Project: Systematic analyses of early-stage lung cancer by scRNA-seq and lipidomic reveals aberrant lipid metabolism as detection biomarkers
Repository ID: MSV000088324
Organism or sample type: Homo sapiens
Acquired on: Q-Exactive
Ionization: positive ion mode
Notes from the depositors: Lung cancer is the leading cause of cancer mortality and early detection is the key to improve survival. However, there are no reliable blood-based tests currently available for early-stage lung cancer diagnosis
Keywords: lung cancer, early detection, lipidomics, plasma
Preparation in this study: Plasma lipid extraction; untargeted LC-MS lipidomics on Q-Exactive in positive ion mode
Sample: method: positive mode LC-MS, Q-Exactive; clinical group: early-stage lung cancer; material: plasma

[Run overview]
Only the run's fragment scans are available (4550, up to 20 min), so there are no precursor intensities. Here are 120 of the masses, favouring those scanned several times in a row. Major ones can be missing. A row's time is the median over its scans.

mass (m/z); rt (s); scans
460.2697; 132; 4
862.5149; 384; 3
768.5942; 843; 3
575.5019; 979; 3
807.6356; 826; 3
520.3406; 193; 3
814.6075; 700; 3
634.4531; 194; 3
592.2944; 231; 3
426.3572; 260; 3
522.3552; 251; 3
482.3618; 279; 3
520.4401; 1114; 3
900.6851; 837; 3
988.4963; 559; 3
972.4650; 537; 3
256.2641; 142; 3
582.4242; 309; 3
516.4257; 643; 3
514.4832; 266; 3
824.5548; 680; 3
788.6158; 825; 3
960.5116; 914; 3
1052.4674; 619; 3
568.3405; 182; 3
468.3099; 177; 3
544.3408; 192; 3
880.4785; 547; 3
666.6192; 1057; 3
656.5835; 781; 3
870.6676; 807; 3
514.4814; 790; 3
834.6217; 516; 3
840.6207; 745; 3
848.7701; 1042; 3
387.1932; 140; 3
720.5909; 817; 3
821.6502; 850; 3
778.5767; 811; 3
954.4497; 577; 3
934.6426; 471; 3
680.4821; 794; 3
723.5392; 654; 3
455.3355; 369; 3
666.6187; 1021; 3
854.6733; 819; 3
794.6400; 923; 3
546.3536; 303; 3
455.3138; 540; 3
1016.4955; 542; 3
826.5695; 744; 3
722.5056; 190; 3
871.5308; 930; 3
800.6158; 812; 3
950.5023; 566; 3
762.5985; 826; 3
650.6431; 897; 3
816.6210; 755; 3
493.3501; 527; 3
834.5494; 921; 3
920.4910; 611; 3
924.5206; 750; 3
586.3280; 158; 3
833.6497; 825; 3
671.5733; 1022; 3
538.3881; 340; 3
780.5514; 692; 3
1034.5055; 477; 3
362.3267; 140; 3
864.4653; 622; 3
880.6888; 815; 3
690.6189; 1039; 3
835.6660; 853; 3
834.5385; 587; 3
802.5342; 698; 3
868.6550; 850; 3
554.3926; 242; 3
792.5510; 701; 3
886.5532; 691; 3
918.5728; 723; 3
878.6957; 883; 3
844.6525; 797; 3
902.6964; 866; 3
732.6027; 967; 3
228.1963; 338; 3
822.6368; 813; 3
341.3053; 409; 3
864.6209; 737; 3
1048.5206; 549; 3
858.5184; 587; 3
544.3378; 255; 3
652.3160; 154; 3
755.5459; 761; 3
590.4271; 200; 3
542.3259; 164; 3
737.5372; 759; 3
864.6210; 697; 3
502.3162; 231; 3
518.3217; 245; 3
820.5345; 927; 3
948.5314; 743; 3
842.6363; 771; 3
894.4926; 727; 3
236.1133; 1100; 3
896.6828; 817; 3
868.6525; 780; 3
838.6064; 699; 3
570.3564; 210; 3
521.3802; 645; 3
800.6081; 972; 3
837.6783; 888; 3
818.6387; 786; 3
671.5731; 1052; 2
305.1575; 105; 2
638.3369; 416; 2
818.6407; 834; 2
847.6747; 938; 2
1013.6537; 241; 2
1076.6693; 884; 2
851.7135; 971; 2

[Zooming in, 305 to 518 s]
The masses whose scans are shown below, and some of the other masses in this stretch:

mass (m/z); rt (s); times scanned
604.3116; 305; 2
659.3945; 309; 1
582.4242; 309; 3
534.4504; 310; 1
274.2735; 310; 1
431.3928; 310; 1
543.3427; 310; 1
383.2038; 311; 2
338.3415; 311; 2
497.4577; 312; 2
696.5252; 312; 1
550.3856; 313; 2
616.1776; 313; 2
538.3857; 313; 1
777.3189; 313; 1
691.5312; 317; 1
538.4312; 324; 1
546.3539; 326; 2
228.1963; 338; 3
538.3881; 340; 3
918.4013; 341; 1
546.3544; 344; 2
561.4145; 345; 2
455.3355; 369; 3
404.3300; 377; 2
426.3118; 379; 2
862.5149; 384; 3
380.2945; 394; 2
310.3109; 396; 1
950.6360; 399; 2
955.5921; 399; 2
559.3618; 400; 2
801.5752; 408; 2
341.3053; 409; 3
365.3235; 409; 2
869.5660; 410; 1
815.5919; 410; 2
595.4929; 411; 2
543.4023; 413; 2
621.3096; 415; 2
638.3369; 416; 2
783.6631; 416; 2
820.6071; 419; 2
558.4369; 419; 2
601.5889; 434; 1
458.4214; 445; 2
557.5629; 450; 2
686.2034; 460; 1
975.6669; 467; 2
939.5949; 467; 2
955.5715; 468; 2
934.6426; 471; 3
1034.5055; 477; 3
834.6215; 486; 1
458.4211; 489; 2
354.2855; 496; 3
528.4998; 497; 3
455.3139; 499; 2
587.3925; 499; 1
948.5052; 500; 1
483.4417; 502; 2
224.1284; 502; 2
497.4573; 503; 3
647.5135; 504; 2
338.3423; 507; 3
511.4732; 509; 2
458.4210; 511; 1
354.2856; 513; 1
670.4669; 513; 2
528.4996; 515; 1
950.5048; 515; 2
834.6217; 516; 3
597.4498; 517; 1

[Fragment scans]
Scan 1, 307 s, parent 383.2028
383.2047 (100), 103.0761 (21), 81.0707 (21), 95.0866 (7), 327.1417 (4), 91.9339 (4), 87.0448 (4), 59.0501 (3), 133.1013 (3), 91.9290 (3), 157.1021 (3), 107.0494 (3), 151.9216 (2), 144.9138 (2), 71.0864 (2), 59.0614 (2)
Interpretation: [M+Na]+ of C18H32O7; best candidate, uncertain: Tributyl citrate, CCCCOC(=O)CC(O)(CC(=O)OCCCC)C(=O)OCCCC. This ion alone may not settle the call.
Assigned peaks: 59.0501 C3H7O+; 71.0864 C5H11+; 81.0707 C6H9+; 87.0448 C4H7O2+; 95.0866 C7H11+; 103.0761 C5H11O2+; 107.0494 C7H7O+; 133.1013 C10H13+; 157.1021 C12H13+; 327.1417 C14H24NaO7+ (loss of C4H8); 383.2047 C18H32NaO7+ precursor

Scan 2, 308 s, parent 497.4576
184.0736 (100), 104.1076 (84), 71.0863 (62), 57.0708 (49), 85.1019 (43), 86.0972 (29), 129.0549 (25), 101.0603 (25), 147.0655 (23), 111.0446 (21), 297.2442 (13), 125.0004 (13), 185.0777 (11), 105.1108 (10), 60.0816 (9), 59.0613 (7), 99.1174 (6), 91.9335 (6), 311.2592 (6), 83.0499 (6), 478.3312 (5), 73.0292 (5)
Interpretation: Small ions: 104.1076 C5H14NO+, 99.1174 C7H15+, 86.0972 C5H12N+, 85.1019 C6H13+, 71.0863 C5H11+, 60.0816 C3H10N+, 59.0613 C2H7N2+, 57.0708 C4H9+. No confident formula. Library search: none.

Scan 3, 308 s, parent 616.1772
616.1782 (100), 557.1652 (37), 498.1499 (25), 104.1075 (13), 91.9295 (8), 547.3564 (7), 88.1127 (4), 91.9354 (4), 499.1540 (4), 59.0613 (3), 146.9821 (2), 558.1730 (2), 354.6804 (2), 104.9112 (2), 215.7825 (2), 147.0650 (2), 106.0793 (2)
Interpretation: Small ions: 104.1075 C5H14NO+, 88.1127 C5H14N+, 59.0613 C2H7N2+. No confident formula. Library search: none.

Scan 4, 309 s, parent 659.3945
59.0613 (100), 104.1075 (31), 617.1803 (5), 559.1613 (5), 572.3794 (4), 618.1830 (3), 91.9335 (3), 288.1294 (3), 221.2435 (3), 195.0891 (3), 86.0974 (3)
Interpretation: Small ions: 104.1075 C5H14NO+, 59.0613 C2H7N2+. No confident formula. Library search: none.

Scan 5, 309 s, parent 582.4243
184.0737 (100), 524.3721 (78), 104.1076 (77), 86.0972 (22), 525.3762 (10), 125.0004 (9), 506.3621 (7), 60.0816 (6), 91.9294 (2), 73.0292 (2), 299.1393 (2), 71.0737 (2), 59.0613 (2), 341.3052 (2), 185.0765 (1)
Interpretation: Small ions: 104.1076 C5H14NO+, 86.0972 C5H12N+, 60.0816 C3H10N+. No confident formula. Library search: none.

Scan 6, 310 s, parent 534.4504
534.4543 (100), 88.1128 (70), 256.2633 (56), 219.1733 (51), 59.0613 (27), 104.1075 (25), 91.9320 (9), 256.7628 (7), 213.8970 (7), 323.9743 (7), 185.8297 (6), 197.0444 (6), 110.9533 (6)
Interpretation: Small ions: 104.1075 C5H14NO+, 88.1128 C5H14N+, 59.0613 C2H7N2+. No confident formula. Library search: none.

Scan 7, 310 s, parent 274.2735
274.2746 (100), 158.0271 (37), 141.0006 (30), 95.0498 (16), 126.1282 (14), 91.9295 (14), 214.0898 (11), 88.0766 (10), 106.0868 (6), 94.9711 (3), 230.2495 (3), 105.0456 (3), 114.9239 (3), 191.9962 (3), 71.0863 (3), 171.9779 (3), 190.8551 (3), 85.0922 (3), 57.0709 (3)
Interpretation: The ion is C16H36NO2+.

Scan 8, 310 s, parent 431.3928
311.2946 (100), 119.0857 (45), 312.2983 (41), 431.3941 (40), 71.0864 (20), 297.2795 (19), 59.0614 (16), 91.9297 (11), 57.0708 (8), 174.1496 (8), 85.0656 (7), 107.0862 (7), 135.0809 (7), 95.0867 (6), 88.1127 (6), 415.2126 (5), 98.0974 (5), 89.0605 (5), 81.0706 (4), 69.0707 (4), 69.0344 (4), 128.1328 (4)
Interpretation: Small ions: 107.0862 C8H11+, 95.0867 C7H11+, 88.1127 C5H14N+, 71.0864 C5H11+, 59.0614 C2H7N2+, 57.0708 C4H9+. No confident formula. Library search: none.

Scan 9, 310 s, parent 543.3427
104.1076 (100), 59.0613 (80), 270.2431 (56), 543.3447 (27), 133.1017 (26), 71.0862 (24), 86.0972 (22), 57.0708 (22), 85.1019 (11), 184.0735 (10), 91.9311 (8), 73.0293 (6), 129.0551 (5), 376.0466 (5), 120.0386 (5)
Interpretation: Small ions: 133.1017 C10H13+, 104.1076 C5H14NO+, 86.0972 C5H12N+, 85.1019 C6H13+, 73.0293 C3H5O2+, 71.0862 C5H11+, 59.0613 C2H7N2+, 57.0708 C4H9+. Candidate ion formulas, none certain: C31H47N2O6+, score 0.29. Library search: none.

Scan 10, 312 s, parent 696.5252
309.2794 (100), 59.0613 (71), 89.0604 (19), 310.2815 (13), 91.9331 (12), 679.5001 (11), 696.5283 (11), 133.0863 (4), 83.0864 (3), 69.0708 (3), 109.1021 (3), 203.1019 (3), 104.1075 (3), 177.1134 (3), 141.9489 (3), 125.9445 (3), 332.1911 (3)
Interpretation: Tentatively CCCCCCCCC=CCCCCCCCC(=O)OCCOCCOCCOCCOCCOCCOCCOCCOCCO or a related isomer (C36H70O11, [M+NH4]+). Class: Fatty Acyls.
Assigned peaks: 89.0604 C4H9O2+; 309.2794 C20H37O2+; 679.5001 C36H71O11+ (loss of NH3); 696.5283 C36H74NO11+ precursor

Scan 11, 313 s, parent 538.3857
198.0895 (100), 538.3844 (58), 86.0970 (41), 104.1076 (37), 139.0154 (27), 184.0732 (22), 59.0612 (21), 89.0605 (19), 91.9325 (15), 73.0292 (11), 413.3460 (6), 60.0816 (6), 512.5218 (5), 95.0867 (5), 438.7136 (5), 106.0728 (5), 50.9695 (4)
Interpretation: Small ions: 104.1076 C5H14NO+, 95.0867 C7H11+, 89.0605 C4H9O2+, 86.0970 C5H12N+, 73.0292 C3H5O2+, 60.0816 C3H10N+, 59.0612 C2H7N2+. Candidate ion formulas, none certain: C29H52N3O6+, score 0.17. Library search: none.

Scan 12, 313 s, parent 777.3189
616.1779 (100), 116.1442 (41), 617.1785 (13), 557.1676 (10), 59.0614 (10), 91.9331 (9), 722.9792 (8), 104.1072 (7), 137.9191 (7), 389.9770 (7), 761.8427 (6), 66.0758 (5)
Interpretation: Small ions: 116.1442 C7H18N+, 104.1072 C5H14NO+, 59.0614 C2H7N2+. No confident formula. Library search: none.

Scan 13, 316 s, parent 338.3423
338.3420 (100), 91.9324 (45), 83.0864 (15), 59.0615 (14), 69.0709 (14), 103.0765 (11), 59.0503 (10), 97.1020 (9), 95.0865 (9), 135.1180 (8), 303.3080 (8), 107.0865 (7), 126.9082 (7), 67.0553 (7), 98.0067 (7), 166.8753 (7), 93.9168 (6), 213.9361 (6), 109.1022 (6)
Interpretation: The ion is C22H44NO+. A better scan would help confirm this.

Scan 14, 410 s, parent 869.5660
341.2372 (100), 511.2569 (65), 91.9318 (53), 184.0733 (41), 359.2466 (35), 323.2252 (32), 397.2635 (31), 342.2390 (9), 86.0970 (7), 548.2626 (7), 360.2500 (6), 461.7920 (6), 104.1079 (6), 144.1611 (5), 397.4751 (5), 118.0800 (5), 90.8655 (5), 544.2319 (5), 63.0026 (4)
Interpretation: Small ions: 104.1079 C5H14NO+, 86.0970 C5H12N+. No confident formula. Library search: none.

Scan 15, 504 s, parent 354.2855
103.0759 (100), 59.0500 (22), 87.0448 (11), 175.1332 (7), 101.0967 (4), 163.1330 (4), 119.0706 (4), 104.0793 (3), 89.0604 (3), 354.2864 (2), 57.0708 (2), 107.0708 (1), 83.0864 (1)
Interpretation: C17H40NO6+; most likely C17H36O6 as [M+NH4]+. No structure assigned. Class: Organooxygen compounds.
Possible structures for C17H36O6 [M+NH4]+ (probability): CCCCOCCOCCOCOCCOCCOCCCC 0.42; other 0.58
Assigned peaks: 59.0500 C3H7O+; 87.0448 C4H7O2+; 103.0759 C5H11O2+; 175.1332 C9H19O3+; 354.2864 C17H40NO6+ precursor

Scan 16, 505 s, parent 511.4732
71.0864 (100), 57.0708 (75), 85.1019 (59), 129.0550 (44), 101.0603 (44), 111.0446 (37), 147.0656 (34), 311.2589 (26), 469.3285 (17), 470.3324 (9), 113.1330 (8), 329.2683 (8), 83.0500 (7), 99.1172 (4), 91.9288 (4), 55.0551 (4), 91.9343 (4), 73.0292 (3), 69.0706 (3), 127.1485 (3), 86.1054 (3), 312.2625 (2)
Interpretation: The ion is C32H63O4+. Class: Fatty Acyls.
Assigned peaks: 57.0708 C4H9+; 71.0864 C5H11+; 83.0500 C5H7O+; 85.1019 C6H13+; 99.1172 C7H15+; 101.0603 C5H9O2+; 111.0446 C6H7O2+; 113.1330 C8H17+; 129.0550 C6H9O3+; 147.0656 C6H11O4+; 311.2589 C19H35O3+; 329.2683 C19H37O4+

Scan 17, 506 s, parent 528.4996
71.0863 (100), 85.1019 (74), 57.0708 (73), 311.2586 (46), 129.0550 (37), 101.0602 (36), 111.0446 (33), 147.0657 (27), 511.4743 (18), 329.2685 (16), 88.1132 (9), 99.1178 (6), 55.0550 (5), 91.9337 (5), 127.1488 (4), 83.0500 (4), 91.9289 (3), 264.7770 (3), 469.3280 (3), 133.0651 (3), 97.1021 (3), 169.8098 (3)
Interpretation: The ion is C32H66NO4+. Class: Fatty Acyls.
Assigned peaks: 55.0550 C4H7+; 57.0708 C4H9+; 71.0863 C5H11+; 83.0500 C5H7O+; 85.1019 C6H13+; 99.1178 C7H15+; 101.0602 C5H9O2+; 111.0446 C6H7O2+; 127.1488 C9H19+; 129.0550 C6H9O3+; 147.0657 C6H11O4+; 329.2685 C19H37O4+; 511.4743 C32H63O4+ (loss of NH3)

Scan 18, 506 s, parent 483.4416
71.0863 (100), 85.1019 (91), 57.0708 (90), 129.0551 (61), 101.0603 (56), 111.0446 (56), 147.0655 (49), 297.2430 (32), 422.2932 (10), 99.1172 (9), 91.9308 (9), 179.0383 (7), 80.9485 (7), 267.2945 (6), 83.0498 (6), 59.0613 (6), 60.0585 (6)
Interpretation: C30H59O4+; most likely C30H58O4 as [M+H]+. No structure assigned. Class: Fatty Acyls.
Possible structures for C30H58O4 [M+H]+ (probability): bis(10-methylundecyl) hexanedioate, CC(C)CCCCCCCCCOC(=O)CCCCC(=O)OCCCCCCCCCC(C)C 0.24; didodecyl hexanedioate, CCCCCCCCCCCCOC(=O)CCCCC(=O)OCCCCCCCCCCCC 0.09; bis(2-ethyldecyl) hexanedioate, CCCCCCCCC(CC)COC(=O)CCCCC(=O)OCC(CC)CCCCCCCC 0.05; bis(2-butyloctyl) hexanedioate, CCCCCCC(CCCC)COC(=O)CCCCC(=O)OCC(CCCC)CCCCCC 0.04; other 0.58
Assigned peaks: 57.0708 C4H9+; 71.0863 C5H11+; 83.0498 C5H7O+; 85.1019 C6H13+; 99.1172 C7H15+; 101.0603 C5H9O2+; 111.0446 C6H7O2+; 129.0551 C6H9O3+; 147.0655 C6H11O4+; 297.2430 C18H33O3+

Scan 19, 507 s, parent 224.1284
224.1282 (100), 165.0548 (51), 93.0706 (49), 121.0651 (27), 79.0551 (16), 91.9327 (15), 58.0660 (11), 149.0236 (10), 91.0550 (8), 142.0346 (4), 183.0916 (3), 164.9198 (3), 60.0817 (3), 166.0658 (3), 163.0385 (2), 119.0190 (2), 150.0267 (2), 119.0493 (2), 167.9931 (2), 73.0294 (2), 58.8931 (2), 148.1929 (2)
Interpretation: The ion is C12H18NO3+.
Possible structures for C12H18NO3 [M]+ (probability): tyrosine betaine, C[N+](C)(C)C(Cc1ccc(O)cc1)C(=O)O 0.10; C[N+](C)(C)CC(OC(=O)O)c1ccccc1 (in silico) 0.05; other 0.85
Assigned peaks: 58.0660 C3H8N+; 60.0817 C3H10N+; 73.0294 C3H5O2+; 79.0551 C6H7+; 91.0550 C7H7+; 93.0706 C7H9+; 119.0493 C8H7O+; 121.0651 C8H9O+; 165.0548 C9H9O3+ (loss of C3H9N); 224.1282 C12H18NO3+ precursor

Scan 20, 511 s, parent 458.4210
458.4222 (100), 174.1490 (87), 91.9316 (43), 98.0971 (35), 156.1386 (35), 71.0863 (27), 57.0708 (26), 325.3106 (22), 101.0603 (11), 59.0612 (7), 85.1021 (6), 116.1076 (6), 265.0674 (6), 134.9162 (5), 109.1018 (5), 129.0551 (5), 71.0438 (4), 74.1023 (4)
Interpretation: The ion is C27H56NO4+. Class: Fatty Acyls.
Possible structures for C27H55NO4 [M+H]+ (probability): CCCCCCCCCCCCCCCCCC(=O)OC(C)CN(CC(C)O)CC(C)O (in silico) 0.12; other 0.88
Assigned peaks: 57.0708 C4H9+; 71.0863 C5H11+; 85.1021 C6H13+; 98.0971 C6H12N+; 101.0603 C5H9O2+; 109.1018 C8H13+; 116.1076 C6H14NO+; 129.0551 C6H9O3+; 156.1386 C9H18NO+; 174.1490 C9H20NO2+; 325.3106 C21H41O2+; 458.4222 C27H56NO4+ precursor

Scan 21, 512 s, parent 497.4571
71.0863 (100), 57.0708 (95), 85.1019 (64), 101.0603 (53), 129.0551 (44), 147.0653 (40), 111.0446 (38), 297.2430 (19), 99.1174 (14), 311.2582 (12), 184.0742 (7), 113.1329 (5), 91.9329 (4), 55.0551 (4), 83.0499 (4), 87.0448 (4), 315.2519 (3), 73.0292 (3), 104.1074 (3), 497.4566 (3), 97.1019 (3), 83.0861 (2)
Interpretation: The ion is C31H61O4+. Class: Fatty Acyls.
Assigned peaks: 57.0708 C4H9+; 71.0863 C5H11+; 85.1019 C6H13+; 99.1174 C7H15+; 101.0603 C5H9O2+; 111.0446 C6H7O2+; 113.1329 C8H17+; 129.0551 C6H9O3+; 147.0653 C6H11O4+; 297.2430 C18H33O3+; 311.2582 C19H35O3+; 497.4566 C31H61O4+ precursor

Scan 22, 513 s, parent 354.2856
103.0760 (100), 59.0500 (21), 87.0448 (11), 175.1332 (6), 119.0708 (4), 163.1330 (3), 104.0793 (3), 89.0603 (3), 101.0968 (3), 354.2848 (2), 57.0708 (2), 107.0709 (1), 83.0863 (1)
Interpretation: C17H40NO6+; most likely C17H36O6 as [M+NH4]+. No structure assigned. Class: Organooxygen compounds.
Possible structures for C17H36O6 [M+NH4]+ (probability): CCCCOCCOCCOCOCCOCCOCCCC 0.42; other 0.58
Assigned peaks: 59.0500 C3H7O+; 87.0448 C4H7O2+; 103.0760 C5H11O2+; 175.1332 C9H19O3+; 354.2848 C17H40NO6+ precursor

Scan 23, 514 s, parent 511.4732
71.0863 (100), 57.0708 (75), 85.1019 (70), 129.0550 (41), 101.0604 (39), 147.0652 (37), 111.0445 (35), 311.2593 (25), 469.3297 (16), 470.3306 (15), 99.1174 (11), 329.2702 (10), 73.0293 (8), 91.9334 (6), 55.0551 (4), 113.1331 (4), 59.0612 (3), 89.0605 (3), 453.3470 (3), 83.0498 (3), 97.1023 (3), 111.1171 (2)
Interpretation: The ion is C32H63O4+. Class: Fatty Acyls.
Assigned peaks: 57.0708 C4H9+; 71.0863 C5H11+; 73.0293 C3H5O2+; 85.1019 C6H13+; 99.1174 C7H15+; 101.0604 C5H9O2+; 111.0445 C6H7O2+; 129.0550 C6H9O3+; 147.0652 C6H11O4+; 311.2593 C19H35O3+; 329.2702 C19H37O4+

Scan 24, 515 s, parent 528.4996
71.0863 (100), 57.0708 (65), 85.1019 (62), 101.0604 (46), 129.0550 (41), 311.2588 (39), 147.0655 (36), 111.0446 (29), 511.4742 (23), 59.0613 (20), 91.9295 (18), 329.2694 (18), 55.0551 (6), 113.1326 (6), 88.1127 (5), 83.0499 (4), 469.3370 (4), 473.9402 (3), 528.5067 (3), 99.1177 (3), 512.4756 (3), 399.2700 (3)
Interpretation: C32H66NO4+; most likely C32H62O4 as [M+NH4]+. No structure assigned. Class: Fatty Acyls.
Possible structures for C32H62O4 [M+NH4]+ (probability): bis(11-methyldodecyl) hexanedioate, CC(C)CCCCCCCCCCOC(=O)CCCCC(=O)OCCCCCCCCCCC(C)C 0.23; ditridecyl hexanedioate, CCCCCCCCCCCCCOC(=O)CCCCC(=O)OCCCCCCCCCCCCC 0.06; bis(3-butylnonyl) hexanedioate, CCCCCCC(CCCC)CCOC(=O)CCCCC(=O)OCCC(CCCC)CCCCCC 0.05; other 0.66
Assigned peaks: 55.0551 C4H7+; 57.0708 C4H9+; 71.0863 C5H11+; 83.0499 C5H7O+; 85.1019 C6H13+; 101.0604 C5H9O2+; 111.0446 C6H7O2+; 113.1326 C8H17+; 129.0550 C6H9O3+; 147.0655 C6H11O4+; 329.2694 C19H37O4+; 511.4742 C32H63O4+ (loss of NH3); 528.5067 C32H66NO4+ precursor

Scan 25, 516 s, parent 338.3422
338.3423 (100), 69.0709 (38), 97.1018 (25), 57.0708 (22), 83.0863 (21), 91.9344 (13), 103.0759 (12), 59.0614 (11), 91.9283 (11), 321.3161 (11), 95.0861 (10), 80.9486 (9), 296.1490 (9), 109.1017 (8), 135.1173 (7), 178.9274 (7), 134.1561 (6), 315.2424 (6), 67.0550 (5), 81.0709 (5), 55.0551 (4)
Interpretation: The ion is C22H44NO+.
Assigned peaks: 55.0551 C4H7+; 57.0708 C4H9+; 67.0550 C5H7+; 69.0709 C5H9+; 81.0709 C6H9+; 83.0863 C6H11+; 95.0861 C7H11+; 97.1018 C7H13+; 109.1017 C8H13+; 135.1173 C10H15+; 321.3161 C22H41O+ (loss of NH3); 338.3423 C22H44NO+ precursor

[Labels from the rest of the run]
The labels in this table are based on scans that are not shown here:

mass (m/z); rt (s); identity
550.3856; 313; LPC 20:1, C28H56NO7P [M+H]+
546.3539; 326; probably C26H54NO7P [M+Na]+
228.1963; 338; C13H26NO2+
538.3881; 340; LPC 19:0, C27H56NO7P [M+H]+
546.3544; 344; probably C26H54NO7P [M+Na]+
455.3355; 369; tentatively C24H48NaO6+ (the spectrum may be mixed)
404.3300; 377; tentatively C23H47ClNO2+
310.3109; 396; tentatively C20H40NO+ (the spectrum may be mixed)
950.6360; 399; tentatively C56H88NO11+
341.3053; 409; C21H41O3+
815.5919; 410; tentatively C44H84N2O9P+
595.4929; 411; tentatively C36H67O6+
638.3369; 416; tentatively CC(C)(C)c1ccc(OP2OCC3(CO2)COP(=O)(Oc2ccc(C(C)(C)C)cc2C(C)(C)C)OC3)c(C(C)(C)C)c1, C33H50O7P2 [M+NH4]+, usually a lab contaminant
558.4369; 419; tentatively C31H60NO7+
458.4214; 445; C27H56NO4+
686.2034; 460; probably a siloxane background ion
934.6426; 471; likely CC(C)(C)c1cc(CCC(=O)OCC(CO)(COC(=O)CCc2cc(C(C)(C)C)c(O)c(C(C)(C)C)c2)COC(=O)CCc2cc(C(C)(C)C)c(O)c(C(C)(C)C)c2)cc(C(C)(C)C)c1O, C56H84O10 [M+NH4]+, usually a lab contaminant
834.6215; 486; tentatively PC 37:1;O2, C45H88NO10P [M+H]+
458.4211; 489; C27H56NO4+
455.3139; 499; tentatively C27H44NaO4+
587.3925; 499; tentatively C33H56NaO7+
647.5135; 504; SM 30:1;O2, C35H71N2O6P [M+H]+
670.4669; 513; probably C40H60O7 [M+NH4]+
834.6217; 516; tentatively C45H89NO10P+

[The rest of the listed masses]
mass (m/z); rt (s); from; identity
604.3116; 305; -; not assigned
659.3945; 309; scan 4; not assigned
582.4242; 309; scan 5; not assigned
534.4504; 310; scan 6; not assigned
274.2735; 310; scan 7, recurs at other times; probably C16H36NO2+ (perhaps background, or a peak's tail)
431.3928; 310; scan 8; not assigned
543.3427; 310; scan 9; not assigned
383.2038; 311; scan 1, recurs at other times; tentatively Tributyl citrate, C18H32O7 [M+Na]+, usually a lab contaminant (perhaps background, or a peak's tail)
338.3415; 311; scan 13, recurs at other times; probably C22H44NO+ (perhaps background, or a peak's tail)
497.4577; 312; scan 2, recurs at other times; not assigned (perhaps background, or a peak's tail)
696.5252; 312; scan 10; tentatively CCCCCCCCC=CCCCCCCCC(=O)OCCOCCOCCOCCOCCOCCOCCOCCOCCO or an isomer, C36H70O11 [M+NH4]+, usually a lab contaminant
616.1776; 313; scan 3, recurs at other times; not assigned (perhaps background, or a peak's tail)
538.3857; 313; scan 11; not assigned
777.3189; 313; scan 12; not assigned
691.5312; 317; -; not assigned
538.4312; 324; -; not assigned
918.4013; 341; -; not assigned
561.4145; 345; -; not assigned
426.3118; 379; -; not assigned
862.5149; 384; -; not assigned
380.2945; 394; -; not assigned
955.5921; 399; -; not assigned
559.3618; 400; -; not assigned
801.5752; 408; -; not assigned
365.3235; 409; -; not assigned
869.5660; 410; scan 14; not assigned
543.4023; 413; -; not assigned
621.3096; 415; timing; probably [M+H]+ of the molecule that gives 638.3369 (C33H50O7P2), usually a lab contaminant
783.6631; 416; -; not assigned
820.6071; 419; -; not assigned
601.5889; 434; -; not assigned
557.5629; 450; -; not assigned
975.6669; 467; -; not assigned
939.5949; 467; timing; probably [M+Na]+ of the molecule that gives 934.6426 (C56H84O10), usually a lab contaminant
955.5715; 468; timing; probably [M+K]+ of the molecule that gives 934.6426 (C56H84O10), usually a lab contaminant
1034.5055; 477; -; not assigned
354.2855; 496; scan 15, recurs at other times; probably C17H36O6 [M+NH4]+ (perhaps background, or a peak's tail)
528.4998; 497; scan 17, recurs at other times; C32H66NO4+ (perhaps background, or a peak's tail)
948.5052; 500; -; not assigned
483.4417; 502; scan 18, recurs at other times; probably C30H58O4 [M+H]+ (perhaps background, or a peak's tail)
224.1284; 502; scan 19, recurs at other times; C12H18NO3+ (perhaps background, or a peak's tail)
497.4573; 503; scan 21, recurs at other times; C31H61O4+ (perhaps background, or a peak's tail)
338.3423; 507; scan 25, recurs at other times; C22H44NO+ (perhaps background, or a peak's tail)
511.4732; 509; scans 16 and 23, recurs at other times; C32H63O4+ (perhaps background, or a peak's tail)
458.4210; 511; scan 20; C27H56NO4+
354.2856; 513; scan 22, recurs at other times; probably C17H36O6 [M+NH4]+ (perhaps background, or a peak's tail)
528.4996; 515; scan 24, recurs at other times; probably C32H62O4 [M+NH4]+ (perhaps background, or a peak's tail)
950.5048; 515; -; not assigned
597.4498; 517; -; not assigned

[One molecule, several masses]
- At 416 s, 2 masses probably come from one molecule, tentatively CC(C)(C)c1ccc(OP2OCC3(CO2)COP(=O)(Oc2ccc(C(C)(C)C)cc2C(C)(C)C)OC3)c(C(C)(C)C)c1 (C33H50O7P2), usually a lab contaminant: 638.3369 [M+NH4]+ and 621.3096 [M+H]+.
- At 471 s, 3 masses probably come from one molecule, likely CC(C)(C)c1cc(CCC(=O)OCC(CO)(COC(=O)CCc2cc(C(C)(C)C)c(O)c(C(C)(C)C)c2)COC(=O)CCc2cc(C(C)(C)C)c(O)c(C(C)(C)C)c2)cc(C(C)(C)C)c1O (C56H84O10), usually a lab contaminant: 934.6426 [M+NH4]+, 939.5949 [M+Na]+ and 955.5715 [M+K]+.